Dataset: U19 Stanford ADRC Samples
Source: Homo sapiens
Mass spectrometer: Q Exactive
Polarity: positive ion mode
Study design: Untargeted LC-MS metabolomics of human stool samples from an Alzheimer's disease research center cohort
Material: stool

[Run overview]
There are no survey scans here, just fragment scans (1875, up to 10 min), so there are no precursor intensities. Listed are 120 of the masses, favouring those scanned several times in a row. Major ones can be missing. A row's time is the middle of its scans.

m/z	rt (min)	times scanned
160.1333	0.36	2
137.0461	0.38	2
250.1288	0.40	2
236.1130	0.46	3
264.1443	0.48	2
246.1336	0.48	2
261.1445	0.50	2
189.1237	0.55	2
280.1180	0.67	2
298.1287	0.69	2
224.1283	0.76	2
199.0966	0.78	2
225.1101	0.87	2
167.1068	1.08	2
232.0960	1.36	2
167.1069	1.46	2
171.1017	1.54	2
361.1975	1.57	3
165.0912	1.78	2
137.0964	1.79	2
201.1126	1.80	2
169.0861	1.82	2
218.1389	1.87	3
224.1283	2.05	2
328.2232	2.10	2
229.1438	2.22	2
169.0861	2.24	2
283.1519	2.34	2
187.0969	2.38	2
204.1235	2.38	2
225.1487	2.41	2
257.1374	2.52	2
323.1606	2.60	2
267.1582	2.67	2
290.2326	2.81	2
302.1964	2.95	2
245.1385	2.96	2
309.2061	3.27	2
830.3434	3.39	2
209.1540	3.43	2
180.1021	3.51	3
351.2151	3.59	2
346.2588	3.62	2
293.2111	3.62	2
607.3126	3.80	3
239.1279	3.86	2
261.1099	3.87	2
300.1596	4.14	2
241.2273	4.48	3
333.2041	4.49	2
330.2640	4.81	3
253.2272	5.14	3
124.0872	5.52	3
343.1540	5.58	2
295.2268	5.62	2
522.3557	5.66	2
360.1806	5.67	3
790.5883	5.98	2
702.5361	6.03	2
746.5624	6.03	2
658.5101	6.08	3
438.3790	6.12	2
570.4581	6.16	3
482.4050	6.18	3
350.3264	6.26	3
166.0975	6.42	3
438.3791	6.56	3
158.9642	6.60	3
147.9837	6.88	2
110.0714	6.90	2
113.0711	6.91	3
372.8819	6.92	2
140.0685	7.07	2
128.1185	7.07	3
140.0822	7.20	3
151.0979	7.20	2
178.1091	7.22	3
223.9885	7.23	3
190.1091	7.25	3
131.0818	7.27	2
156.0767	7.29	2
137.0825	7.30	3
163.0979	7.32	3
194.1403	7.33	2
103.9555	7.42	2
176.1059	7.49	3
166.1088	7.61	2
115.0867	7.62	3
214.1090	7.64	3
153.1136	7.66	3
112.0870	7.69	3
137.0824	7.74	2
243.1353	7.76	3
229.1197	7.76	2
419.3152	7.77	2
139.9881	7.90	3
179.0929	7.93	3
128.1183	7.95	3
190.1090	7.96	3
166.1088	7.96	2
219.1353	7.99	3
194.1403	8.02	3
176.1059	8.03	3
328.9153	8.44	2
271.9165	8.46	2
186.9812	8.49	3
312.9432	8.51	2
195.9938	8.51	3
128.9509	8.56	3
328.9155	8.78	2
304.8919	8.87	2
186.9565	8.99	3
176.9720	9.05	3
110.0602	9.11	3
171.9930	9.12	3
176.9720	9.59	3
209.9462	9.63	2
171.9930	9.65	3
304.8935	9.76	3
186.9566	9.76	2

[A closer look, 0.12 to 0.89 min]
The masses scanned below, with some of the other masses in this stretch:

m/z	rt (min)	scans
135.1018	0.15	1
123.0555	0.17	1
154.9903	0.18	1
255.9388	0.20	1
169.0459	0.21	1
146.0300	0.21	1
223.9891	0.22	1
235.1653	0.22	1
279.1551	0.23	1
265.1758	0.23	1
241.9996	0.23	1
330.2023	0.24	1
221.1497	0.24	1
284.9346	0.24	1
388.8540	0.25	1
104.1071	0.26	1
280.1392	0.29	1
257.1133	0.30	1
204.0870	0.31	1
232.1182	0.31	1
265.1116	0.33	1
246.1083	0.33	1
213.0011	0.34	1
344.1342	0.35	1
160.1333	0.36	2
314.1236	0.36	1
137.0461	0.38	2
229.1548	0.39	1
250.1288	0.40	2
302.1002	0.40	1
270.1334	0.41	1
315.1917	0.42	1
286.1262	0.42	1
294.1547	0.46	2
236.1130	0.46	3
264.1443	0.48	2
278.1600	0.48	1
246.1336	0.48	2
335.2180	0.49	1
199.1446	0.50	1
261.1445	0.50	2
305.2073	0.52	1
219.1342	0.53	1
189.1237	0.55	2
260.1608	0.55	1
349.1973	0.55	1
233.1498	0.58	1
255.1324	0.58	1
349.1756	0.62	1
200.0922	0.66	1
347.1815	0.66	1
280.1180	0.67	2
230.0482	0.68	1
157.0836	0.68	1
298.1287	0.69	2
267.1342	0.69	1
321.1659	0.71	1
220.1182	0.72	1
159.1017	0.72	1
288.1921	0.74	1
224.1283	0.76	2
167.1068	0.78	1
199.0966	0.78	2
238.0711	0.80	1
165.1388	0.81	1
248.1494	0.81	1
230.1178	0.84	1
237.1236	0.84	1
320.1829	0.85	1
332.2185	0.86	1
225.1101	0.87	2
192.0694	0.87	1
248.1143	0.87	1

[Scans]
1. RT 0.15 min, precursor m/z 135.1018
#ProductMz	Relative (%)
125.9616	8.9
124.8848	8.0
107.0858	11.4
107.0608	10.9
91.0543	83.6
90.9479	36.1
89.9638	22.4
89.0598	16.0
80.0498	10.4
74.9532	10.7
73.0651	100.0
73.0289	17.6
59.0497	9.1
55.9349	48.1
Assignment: C6H15O3+; most likely C6H14O3 as [M+H]+. No structure assigned.

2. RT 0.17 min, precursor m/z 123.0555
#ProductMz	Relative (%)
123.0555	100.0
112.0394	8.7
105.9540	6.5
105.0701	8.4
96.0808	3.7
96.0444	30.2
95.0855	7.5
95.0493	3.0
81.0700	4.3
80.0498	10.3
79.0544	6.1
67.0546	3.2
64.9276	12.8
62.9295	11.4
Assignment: C6H7N2O+; most likely C6H6N2O as [M+H]+. No structure assigned.

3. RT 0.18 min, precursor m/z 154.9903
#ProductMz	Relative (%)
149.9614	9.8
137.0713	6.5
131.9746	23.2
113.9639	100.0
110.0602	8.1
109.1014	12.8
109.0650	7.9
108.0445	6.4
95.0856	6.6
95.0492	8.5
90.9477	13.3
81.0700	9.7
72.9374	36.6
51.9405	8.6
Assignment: Reads as iron adduct ion (FeC4H7N2O+).

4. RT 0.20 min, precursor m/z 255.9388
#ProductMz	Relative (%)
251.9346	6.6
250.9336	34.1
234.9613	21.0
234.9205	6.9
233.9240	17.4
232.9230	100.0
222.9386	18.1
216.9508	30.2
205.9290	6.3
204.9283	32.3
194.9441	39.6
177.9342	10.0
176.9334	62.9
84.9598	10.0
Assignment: Likely inorganic or metal-containing ion.

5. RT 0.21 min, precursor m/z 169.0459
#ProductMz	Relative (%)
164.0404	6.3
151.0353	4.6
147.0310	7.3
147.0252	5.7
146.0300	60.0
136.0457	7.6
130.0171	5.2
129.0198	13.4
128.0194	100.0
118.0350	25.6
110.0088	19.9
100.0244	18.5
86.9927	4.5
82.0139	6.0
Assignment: Reads as magnesium adduct ion (MgC5H9N2O3+). A better scan would help confirm this.

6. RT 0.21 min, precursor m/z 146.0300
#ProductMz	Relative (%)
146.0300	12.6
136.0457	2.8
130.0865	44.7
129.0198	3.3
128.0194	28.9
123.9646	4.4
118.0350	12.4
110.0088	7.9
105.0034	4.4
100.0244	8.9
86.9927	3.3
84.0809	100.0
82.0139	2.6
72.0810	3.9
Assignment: Reads as magnesium adduct ion (MgC3H8NO4+).

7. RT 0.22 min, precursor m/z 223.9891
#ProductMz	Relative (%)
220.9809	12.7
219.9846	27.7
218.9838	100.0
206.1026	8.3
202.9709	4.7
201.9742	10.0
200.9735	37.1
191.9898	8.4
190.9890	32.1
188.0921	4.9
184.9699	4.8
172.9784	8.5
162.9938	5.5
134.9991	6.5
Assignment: Likely metal adduct ion.

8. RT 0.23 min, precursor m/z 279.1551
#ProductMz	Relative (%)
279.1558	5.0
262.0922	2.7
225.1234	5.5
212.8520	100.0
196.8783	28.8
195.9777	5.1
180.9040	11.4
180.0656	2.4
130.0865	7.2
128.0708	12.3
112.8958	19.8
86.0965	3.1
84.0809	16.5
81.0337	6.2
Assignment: The ion is C11H23N2O6+. A better scan would help confirm this. Much of the strong signal is not assigned to this ion.

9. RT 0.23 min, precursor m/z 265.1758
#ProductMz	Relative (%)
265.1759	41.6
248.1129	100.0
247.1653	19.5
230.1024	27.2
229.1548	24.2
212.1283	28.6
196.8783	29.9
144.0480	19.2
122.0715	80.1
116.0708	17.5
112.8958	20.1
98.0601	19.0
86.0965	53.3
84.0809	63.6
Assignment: Ion formula probably C11H25N2O5+. A better scan would help confirm this.
Annotated peaks: 265.1759 = C11H25N2O5+ (precursor); 247.1653 = C11H23N2O4+ loss of H2O; 229.1548 = C11H21N2O3+ loss of 2 H2O; 212.1283 = C11H18NO3+ loss of 2 H2O + NH3; 116.0708 = C5H10NO2+; 98.0601 = C5H8NO+; 86.0965 = C5H12N+; 84.0809 = C5H10N+
Possible structures for C11H24N2O5 [M+H]+ (probability): NCCCCCNCC(=O)C(O)C(O)C(O)CO (in silico), p=0.10; none of these, p=0.90

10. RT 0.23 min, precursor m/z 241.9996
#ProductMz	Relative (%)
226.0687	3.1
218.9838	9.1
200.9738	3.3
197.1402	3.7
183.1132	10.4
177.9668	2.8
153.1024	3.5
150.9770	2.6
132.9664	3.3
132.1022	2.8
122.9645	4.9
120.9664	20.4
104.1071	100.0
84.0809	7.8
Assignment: Likely inorganic or metal-containing ion. A better scan would help confirm this.

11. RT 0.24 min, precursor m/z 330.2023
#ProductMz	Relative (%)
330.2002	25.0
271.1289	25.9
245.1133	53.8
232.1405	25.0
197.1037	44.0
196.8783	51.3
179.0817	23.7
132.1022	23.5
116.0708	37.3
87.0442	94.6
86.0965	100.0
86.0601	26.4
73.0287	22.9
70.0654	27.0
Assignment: Ion formula probably C15H28N3O5+.
Annotated peaks: 330.2002 = C15H28N3O5+ (precursor); 271.1289 = C12H19N2O5+ loss of C3H9N; 245.1133 = C10H17N2O5+ loss of C5H11N; 179.0817 = C9H11N2O2+; 132.1022 = C6H14NO2+; 116.0708 = C5H10NO2+; 87.0442 = C4H7O2+; 86.0965 = C5H12N+; 86.0601 = C4H8NO+; 73.0287 = C3H5O2+; 70.0654 = C4H8N+
Possible structures for C15H27N3O5 [M+H]+ (probability): Ile-Thr-Pro, CCC(C)C(N)C(=O)NC(C(=O)N1CCCC1C(=O)O)C(C)O, p=0.17; Leu-Thr-Pro, CC(C)CC(N)C(=O)NC(C(=O)N1CCCC1C(=O)O)C(C)O, p=0.07; none of these, p=0.76

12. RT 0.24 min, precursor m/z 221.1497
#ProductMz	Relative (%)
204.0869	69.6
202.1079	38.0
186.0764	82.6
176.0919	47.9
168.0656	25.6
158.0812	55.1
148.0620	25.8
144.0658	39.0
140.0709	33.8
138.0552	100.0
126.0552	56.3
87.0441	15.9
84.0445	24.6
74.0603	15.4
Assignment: Ion formula probably C9H21N2O4+.

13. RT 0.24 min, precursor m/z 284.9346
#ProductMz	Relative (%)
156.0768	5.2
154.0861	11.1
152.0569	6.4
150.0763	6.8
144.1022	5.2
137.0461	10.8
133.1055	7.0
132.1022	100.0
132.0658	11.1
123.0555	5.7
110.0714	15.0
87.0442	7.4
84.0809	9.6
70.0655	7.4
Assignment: Likely inorganic or metal-containing ion. A better scan would help confirm this.

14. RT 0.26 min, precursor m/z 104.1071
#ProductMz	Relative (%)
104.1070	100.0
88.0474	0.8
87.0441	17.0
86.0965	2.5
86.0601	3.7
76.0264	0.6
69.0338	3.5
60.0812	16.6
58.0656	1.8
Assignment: The ion is C5H14NO+.

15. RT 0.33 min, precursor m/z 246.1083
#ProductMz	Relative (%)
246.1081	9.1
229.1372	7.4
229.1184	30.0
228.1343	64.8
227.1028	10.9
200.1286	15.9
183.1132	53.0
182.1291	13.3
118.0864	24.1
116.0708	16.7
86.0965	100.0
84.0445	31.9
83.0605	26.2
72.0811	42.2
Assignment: The ion is C9H16N3O5+. A better scan would help confirm this.
Annotated peaks: 246.1081 = C9H16N3O5+ (precursor); 118.0864 = C5H12NO2+; 116.0708 = C5H10NO2+; 86.0965 = C5H12N+; 84.0445 = C4H6NO+; 83.0605 = C4H7N2+; 72.0811 = C4H10N+

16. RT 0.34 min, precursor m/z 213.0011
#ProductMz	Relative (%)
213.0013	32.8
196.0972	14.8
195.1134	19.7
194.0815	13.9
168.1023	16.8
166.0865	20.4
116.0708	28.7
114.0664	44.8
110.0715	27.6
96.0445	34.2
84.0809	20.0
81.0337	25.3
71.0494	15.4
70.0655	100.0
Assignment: No formula scored well. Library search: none.

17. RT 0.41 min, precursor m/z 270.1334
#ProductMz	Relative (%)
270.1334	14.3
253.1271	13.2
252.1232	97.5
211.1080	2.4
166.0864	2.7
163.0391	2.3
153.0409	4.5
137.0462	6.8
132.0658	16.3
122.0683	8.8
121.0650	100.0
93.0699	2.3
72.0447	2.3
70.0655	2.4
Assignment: C13H20NO5+; most likely C13H19NO5 as [M+H]+. No structure assigned.
Annotated peaks: 270.1334 = C13H20NO5+ (precursor); 252.1232 = C13H18NO4+ loss of H2O; 132.0658 = C5H10NO3+; 121.0650 = C8H9O+

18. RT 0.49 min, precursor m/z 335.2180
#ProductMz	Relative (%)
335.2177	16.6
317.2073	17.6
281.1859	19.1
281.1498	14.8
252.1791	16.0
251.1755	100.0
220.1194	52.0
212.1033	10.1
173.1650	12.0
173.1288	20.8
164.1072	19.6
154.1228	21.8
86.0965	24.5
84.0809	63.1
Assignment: C15H31N2O6+; most likely C15H30N2O6 as [M+H]+. No structure assigned.
Annotated peaks: 335.2177 = C15H31N2O6+ (precursor); 317.2073 = C15H29N2O5+ loss of H2O; 281.1859 = C15H25N2O3+ loss of 3 H2O; 251.1755 = C14H23N2O2+; 220.1194 = C9H18NO5+; 173.1650 = C9H21N2O+; 173.1288 = C8H17N2O2+; 164.1072 = C10H14NO+; 154.1228 = C9H16NO+; 86.0965 = C5H12N+; 84.0809 = C5H10N+
Possible structures for C15H30N2O6 [M+H]+ (probability): CCCC(=O)NCCCCCNCC(=O)C(O)C(O)C(O)CO (in silico), p=0.11; none of these, p=0.89

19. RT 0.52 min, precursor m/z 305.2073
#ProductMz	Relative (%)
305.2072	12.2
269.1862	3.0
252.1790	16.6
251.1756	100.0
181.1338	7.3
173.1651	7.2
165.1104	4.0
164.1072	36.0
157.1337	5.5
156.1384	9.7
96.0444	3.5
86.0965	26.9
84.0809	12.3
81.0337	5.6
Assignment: Precursor loses 3 H2O to 251.1756. Candidate ion formulas, none certain: C14H29N2O5+, score 0.60. The first would be C14H28N2O5 as [M+H]+. Assuming C14H29N2O5+: fragments: 251.1756 C14H23N2O2+, 173.1651 C9H21N2O+, 164.1072 C10H14NO+, 157.1337 C8H17N2O+, 156.1384 C9H18NO+, 86.0965 C5H12N+, 84.0809 C5H10N+, 81.0337 C5H5O+. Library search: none.

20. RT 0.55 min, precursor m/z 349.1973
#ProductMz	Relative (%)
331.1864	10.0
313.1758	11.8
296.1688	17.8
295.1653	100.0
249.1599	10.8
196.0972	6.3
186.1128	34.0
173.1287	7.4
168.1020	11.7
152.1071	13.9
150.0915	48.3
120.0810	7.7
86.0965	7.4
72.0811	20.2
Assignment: C15H29N2O7+; most likely C15H28N2O7 as [M+H]+. No structure assigned.
Annotated peaks: 331.1864 = C15H27N2O6+ loss of H2O; 313.1758 = C15H25N2O5+ loss of 2 H2O; 295.1653 = C15H23N2O4+ loss of 3 H2O; 249.1599 = C14H21N2O2+; 186.1128 = C9H16NO3+; 173.1287 = C8H17N2O2+; 168.1020 = C9H14NO2+; 152.1071 = C9H14NO+; 150.0915 = C9H12NO+; 120.0810 = C8H10N+; 86.0965 = C5H12N+; 72.0811 = C4H10N+

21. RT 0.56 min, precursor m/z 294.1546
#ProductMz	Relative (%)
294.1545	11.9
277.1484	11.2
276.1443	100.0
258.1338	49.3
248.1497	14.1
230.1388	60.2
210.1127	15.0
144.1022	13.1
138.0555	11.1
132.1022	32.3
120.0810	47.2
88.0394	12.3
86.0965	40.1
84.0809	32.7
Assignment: C12H24NO7+; most likely C12H23NO7 as [M+H]+. No structure assigned.
Annotated peaks: 294.1545 = C12H24NO7+ (precursor); 276.1443 = C12H22NO6+ loss of H2O; 258.1338 = C12H20NO5+ loss of 2 H2O; 248.1497 = C11H22NO5+ loss of CH2O2; 230.1388 = C11H20NO4+ loss of CH2O2 + H2O; 210.1127 = C11H16NO3+; 144.1022 = C7H14NO2+; 138.0555 = C7H8NO2+; 132.1022 = C6H14NO2+; 120.0810 = C8H10N+; 88.0394 = C3H6NO2+; 86.0965 = C5H12N+; 84.0809 = C5H10N+
Possible structures for C12H23NO7 [M+H]+ (probability): CC(C)CC(NC(C=O)C(O)C(O)C(O)CO)C(=O)O, p=0.07; CC(C)CC(NCC(=O)C(O)C(O)C(O)CO)C(=O)O, p=0.06; none of these, p=0.87

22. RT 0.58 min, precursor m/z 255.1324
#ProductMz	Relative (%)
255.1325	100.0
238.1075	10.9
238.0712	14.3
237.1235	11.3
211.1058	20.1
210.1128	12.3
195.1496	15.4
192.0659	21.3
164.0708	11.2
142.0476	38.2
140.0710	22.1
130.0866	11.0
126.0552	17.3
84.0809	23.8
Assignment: C10H20N2NaO4+; most likely C10H20N2O4 as [M+Na]+. No structure assigned.
Annotated peaks: 255.1325 = C10H20N2NaO4+ (precursor); 211.1058 = C8H16N2NaO3+ loss of C2H4O; 164.0708 = C9H10NO2+; 142.0476 = C4H9NNaO3+; 140.0710 = C7H10NO2+; 130.0866 = C6H12NO2+; 126.0552 = C6H8NO2+; 84.0809 = C5H10N+

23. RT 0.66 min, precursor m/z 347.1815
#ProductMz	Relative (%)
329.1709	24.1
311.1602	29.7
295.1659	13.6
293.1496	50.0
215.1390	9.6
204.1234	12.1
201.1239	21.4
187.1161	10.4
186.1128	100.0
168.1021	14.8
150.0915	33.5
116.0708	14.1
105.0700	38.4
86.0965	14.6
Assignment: C15H27N2O7+; most likely C15H26N2O7 as [M+H]+. No structure assigned. Class: Carboxylic acids and derivatives.
Annotated peaks: 329.1709 = C15H25N2O6+ loss of H2O; 311.1602 = C15H23N2O5+ loss of 2 H2O; 293.1496 = C15H21N2O4+ loss of 3 H2O; 215.1390 = C10H19N2O3+; 204.1234 = C9H18NO4+; 201.1239 = C9H17N2O3+; 186.1128 = C9H16NO3+; 168.1021 = C9H14NO2+; 150.0915 = C9H12NO+; 116.0708 = C5H10NO2+; 105.0700 = C8H9+; 86.0965 = C5H12N+

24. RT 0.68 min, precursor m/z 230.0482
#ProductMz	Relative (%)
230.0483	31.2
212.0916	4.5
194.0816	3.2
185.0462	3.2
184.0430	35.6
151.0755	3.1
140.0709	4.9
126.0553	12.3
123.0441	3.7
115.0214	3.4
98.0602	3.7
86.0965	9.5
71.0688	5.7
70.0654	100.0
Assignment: C9H12NO4S+; most likely C9H11NO4S as [M+H]+. No structure assigned. Class: Carboxylic acids and derivatives.
Annotated peaks: 230.0483 = C9H12NO4S+ (precursor); 184.0430 = C8H10NO2S+ loss of CH2O2; 140.0709 = C7H10NO2+ loss of C2H2O2S; 126.0553 = C6H8NO2+; 70.0654 = C4H8N+
Possible structures for C9H11NO4S [M+H]+ (probability): CC1=C(C)C(=O)N(C(CS)C(=O)O)C1=O (in silico), p=0.07; CC1=C(O)C(=O)C2(C)SCC(C(=O)O)N12, p=0.05; none of these, p=0.88

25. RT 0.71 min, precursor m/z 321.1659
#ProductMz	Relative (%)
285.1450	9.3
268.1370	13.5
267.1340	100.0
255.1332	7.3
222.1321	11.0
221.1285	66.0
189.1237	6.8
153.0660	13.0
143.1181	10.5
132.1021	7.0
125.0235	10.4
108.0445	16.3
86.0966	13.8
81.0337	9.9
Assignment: The ion is C13H25N2O7+.
Annotated peaks: 285.1450 = C13H21N2O5+ loss of 2 H2O; 267.1340 = C13H19N2O4+ loss of 3 H2O; 255.1332 = C12H19N2O4+; 221.1285 = C12H17N2O2+; 189.1237 = C8H17N2O3+; 153.0660 = C7H9N2O2+; 143.1181 = C7H15N2O+; 132.1021 = C6H14NO2+; 125.0235 = C6H5O3+; 108.0445 = C6H6NO+; 86.0966 = C5H12N+; 81.0337 = C5H5O+

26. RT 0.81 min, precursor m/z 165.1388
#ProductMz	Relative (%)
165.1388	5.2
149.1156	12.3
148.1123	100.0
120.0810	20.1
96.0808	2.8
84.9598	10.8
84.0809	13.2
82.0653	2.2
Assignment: The ion is C10H17N2+.
Annotated peaks: 165.1388 = C10H17N2+ (precursor); 148.1123 = C10H14N+ loss of NH3; 120.0810 = C8H10N+ loss of C2H7N; 84.0809 = C5H10N+ loss of C5H7N
Possible structures for C10H16N2 [M+H]+ (probability): 2-(1-methylpyrrol-2-yl)piperidine, Cn1cccc1C1CCCCN1, p=0.14; none of these, p=0.86

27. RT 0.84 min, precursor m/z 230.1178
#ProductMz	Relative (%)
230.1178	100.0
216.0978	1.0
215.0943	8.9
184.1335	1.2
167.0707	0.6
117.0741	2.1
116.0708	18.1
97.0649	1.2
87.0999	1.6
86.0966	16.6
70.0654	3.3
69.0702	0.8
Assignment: C14H16NO2+; most likely C14H15NO2 as [M+H]+. No structure assigned.
Annotated peaks: 230.1178 = C14H16NO2+ (precursor); 215.0943 = C13H13NO2+•; 116.0708 = C5H10NO2+; 97.0649 = C6H9O+; 70.0654 = C4H8N+; 69.0702 = C5H9+
Possible structures for C14H15NO2 [M+H]+ (probability): 5-methoxy-2,3,4,10-tetrahydro-1H-acridin-9-one, COc1cccc2c(=O)c3c([nH]c12)CCCC3, p=0.11; 6-methoxy-2,4-dimethyl-2,3-dihydrofuro[3,2-c]quinoline, COc1cccc2c3c(c(C)nc12)CC(C)O3, p=0.06; none of these, p=0.83

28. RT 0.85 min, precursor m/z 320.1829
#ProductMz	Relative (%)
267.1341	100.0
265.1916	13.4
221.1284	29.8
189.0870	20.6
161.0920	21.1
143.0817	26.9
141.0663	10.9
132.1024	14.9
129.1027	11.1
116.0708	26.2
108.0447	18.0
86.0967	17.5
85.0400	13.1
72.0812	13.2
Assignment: C13H26N3O6+; most likely C13H25N3O6 as [M+H]+. No structure assigned.
Annotated peaks: 267.1341 = C13H19N2O4+ loss of 2 H2O + NH3; 221.1284 = C12H17N2O2+; 189.0870 = C7H13N2O4+; 161.0920 = C6H13N2O3+; 143.0817 = C6H11N2O2+; 141.0663 = C6H9N2O2+; 132.1024 = C6H14NO2+; 129.1027 = C6H13N2O+; 116.0708 = C5H10NO2+; 108.0447 = C6H6NO+; 86.0967 = C5H12N+; 85.0400 = C3H5N2O+; 72.0812 = C4H10N+
Possible structures for C13H25N3O6 [M+H]+ (probability): Ser-Thr-Ile, CCC(C)C(NC(=O)C(NC(=O)C(N)CO)C(C)O)C(=O)O, p=0.07; Ser-Thr-Leu, CC(C)CC(NC(=O)C(NC(=O)C(N)CO)C(C)O)C(=O)O, p=0.06; none of these, p=0.87

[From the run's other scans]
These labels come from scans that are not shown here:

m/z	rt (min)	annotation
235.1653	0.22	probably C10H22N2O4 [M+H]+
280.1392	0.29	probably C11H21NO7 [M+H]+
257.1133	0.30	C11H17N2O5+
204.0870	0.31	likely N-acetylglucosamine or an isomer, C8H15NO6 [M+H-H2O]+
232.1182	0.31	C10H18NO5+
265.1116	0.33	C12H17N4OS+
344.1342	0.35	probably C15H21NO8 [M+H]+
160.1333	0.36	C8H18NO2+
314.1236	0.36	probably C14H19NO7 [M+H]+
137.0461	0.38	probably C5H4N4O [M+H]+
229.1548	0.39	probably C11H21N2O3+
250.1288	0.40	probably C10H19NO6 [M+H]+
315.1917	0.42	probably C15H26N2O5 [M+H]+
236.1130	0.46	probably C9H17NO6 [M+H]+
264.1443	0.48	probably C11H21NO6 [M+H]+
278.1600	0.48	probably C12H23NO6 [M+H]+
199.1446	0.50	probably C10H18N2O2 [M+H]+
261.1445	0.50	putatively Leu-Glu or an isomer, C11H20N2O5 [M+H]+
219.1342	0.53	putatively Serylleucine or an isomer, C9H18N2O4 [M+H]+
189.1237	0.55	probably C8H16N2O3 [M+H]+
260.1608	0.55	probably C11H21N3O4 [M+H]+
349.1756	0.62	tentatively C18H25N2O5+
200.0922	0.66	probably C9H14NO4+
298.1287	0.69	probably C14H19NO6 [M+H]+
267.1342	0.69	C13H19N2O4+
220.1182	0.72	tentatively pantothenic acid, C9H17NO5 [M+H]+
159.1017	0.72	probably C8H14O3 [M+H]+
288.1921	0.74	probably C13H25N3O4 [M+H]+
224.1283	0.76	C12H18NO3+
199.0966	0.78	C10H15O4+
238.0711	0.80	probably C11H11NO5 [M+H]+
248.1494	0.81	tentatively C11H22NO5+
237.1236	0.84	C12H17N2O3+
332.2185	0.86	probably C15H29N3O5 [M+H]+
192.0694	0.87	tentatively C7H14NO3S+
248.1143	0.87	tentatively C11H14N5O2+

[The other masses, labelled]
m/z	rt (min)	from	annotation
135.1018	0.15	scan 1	probably C6H14O3 [M+H]+
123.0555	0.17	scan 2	probably C6H6N2O [M+H]+
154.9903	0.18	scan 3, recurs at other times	probably an iron adduct ion (perhaps background, or a peak's tail)
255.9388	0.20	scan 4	probably an inorganic or metal-containing ion
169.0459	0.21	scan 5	probably a magnesium adduct ion
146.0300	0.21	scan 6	probably a magnesium adduct ion
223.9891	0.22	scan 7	probably a metal adduct ion
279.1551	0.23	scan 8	probably C11H23N2O6+ (the spectrum may be mixed)
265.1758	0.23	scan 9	tentatively C11H25N2O5+
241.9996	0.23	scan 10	probably an inorganic or metal-containing ion
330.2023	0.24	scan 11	tentatively C15H28N3O5+
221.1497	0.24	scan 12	tentatively C9H21N2O4+
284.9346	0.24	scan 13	probably an inorganic or metal-containing ion
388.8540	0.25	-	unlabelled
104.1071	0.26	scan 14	probably C5H14NO+
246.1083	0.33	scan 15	probably C9H16N3O5+
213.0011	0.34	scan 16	unlabelled
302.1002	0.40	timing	probably [M+K]+ of the molecule that gives 264.1443 (C11H21NO6)
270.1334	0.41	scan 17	probably C13H19NO5 [M+H]+
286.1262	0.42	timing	probably [M+Na]+ of the molecule that gives 264.1443 (C11H21NO6)
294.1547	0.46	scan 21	probably C12H23NO7 [M+H]+
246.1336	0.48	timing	probably [M+H-H2O]+ of the molecule that gives 264.1443 (C11H21NO6)
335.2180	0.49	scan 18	probably C15H30N2O6 [M+H]+
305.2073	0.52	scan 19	unlabelled
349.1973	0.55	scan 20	probably C15H28N2O7 [M+H]+
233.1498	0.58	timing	probably [M+H]+ of the molecule that gives 255.1324 (C10H20N2O4)
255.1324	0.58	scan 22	probably C10H20N2O4 [M+Na]+
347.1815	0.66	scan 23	probably C15H26N2O7 [M+H]+
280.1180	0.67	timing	probably [M+H-H2O]+ of the molecule that gives 298.1287 (C14H19NO6)
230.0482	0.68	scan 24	probably C9H11NO4S [M+H]+
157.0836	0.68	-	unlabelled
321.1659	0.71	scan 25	C13H25N2O7+
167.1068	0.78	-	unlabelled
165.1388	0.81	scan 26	C10H17N2+
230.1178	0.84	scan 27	probably C14H15NO2 [M+H]+
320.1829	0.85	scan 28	probably C13H25N3O6 [M+H]+
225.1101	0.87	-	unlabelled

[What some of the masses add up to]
- At 0.48 min, 4 masses probably come from one molecule, C11H21NO6: 264.1443 [M+H]+, 286.1262 [M+Na]+, 302.1002 [M+K]+ and 246.1336 [M+H-H2O]+.
- At 0.58 min, 2 masses probably come from one molecule, C10H20N2O4: 255.1324 [M+Na]+ and 233.1498 [M+H]+.
- At 0.69 min, 2 masses probably come from one molecule, C14H19NO6: 298.1287 [M+H]+ and 280.1180 [M+H-H2O]+.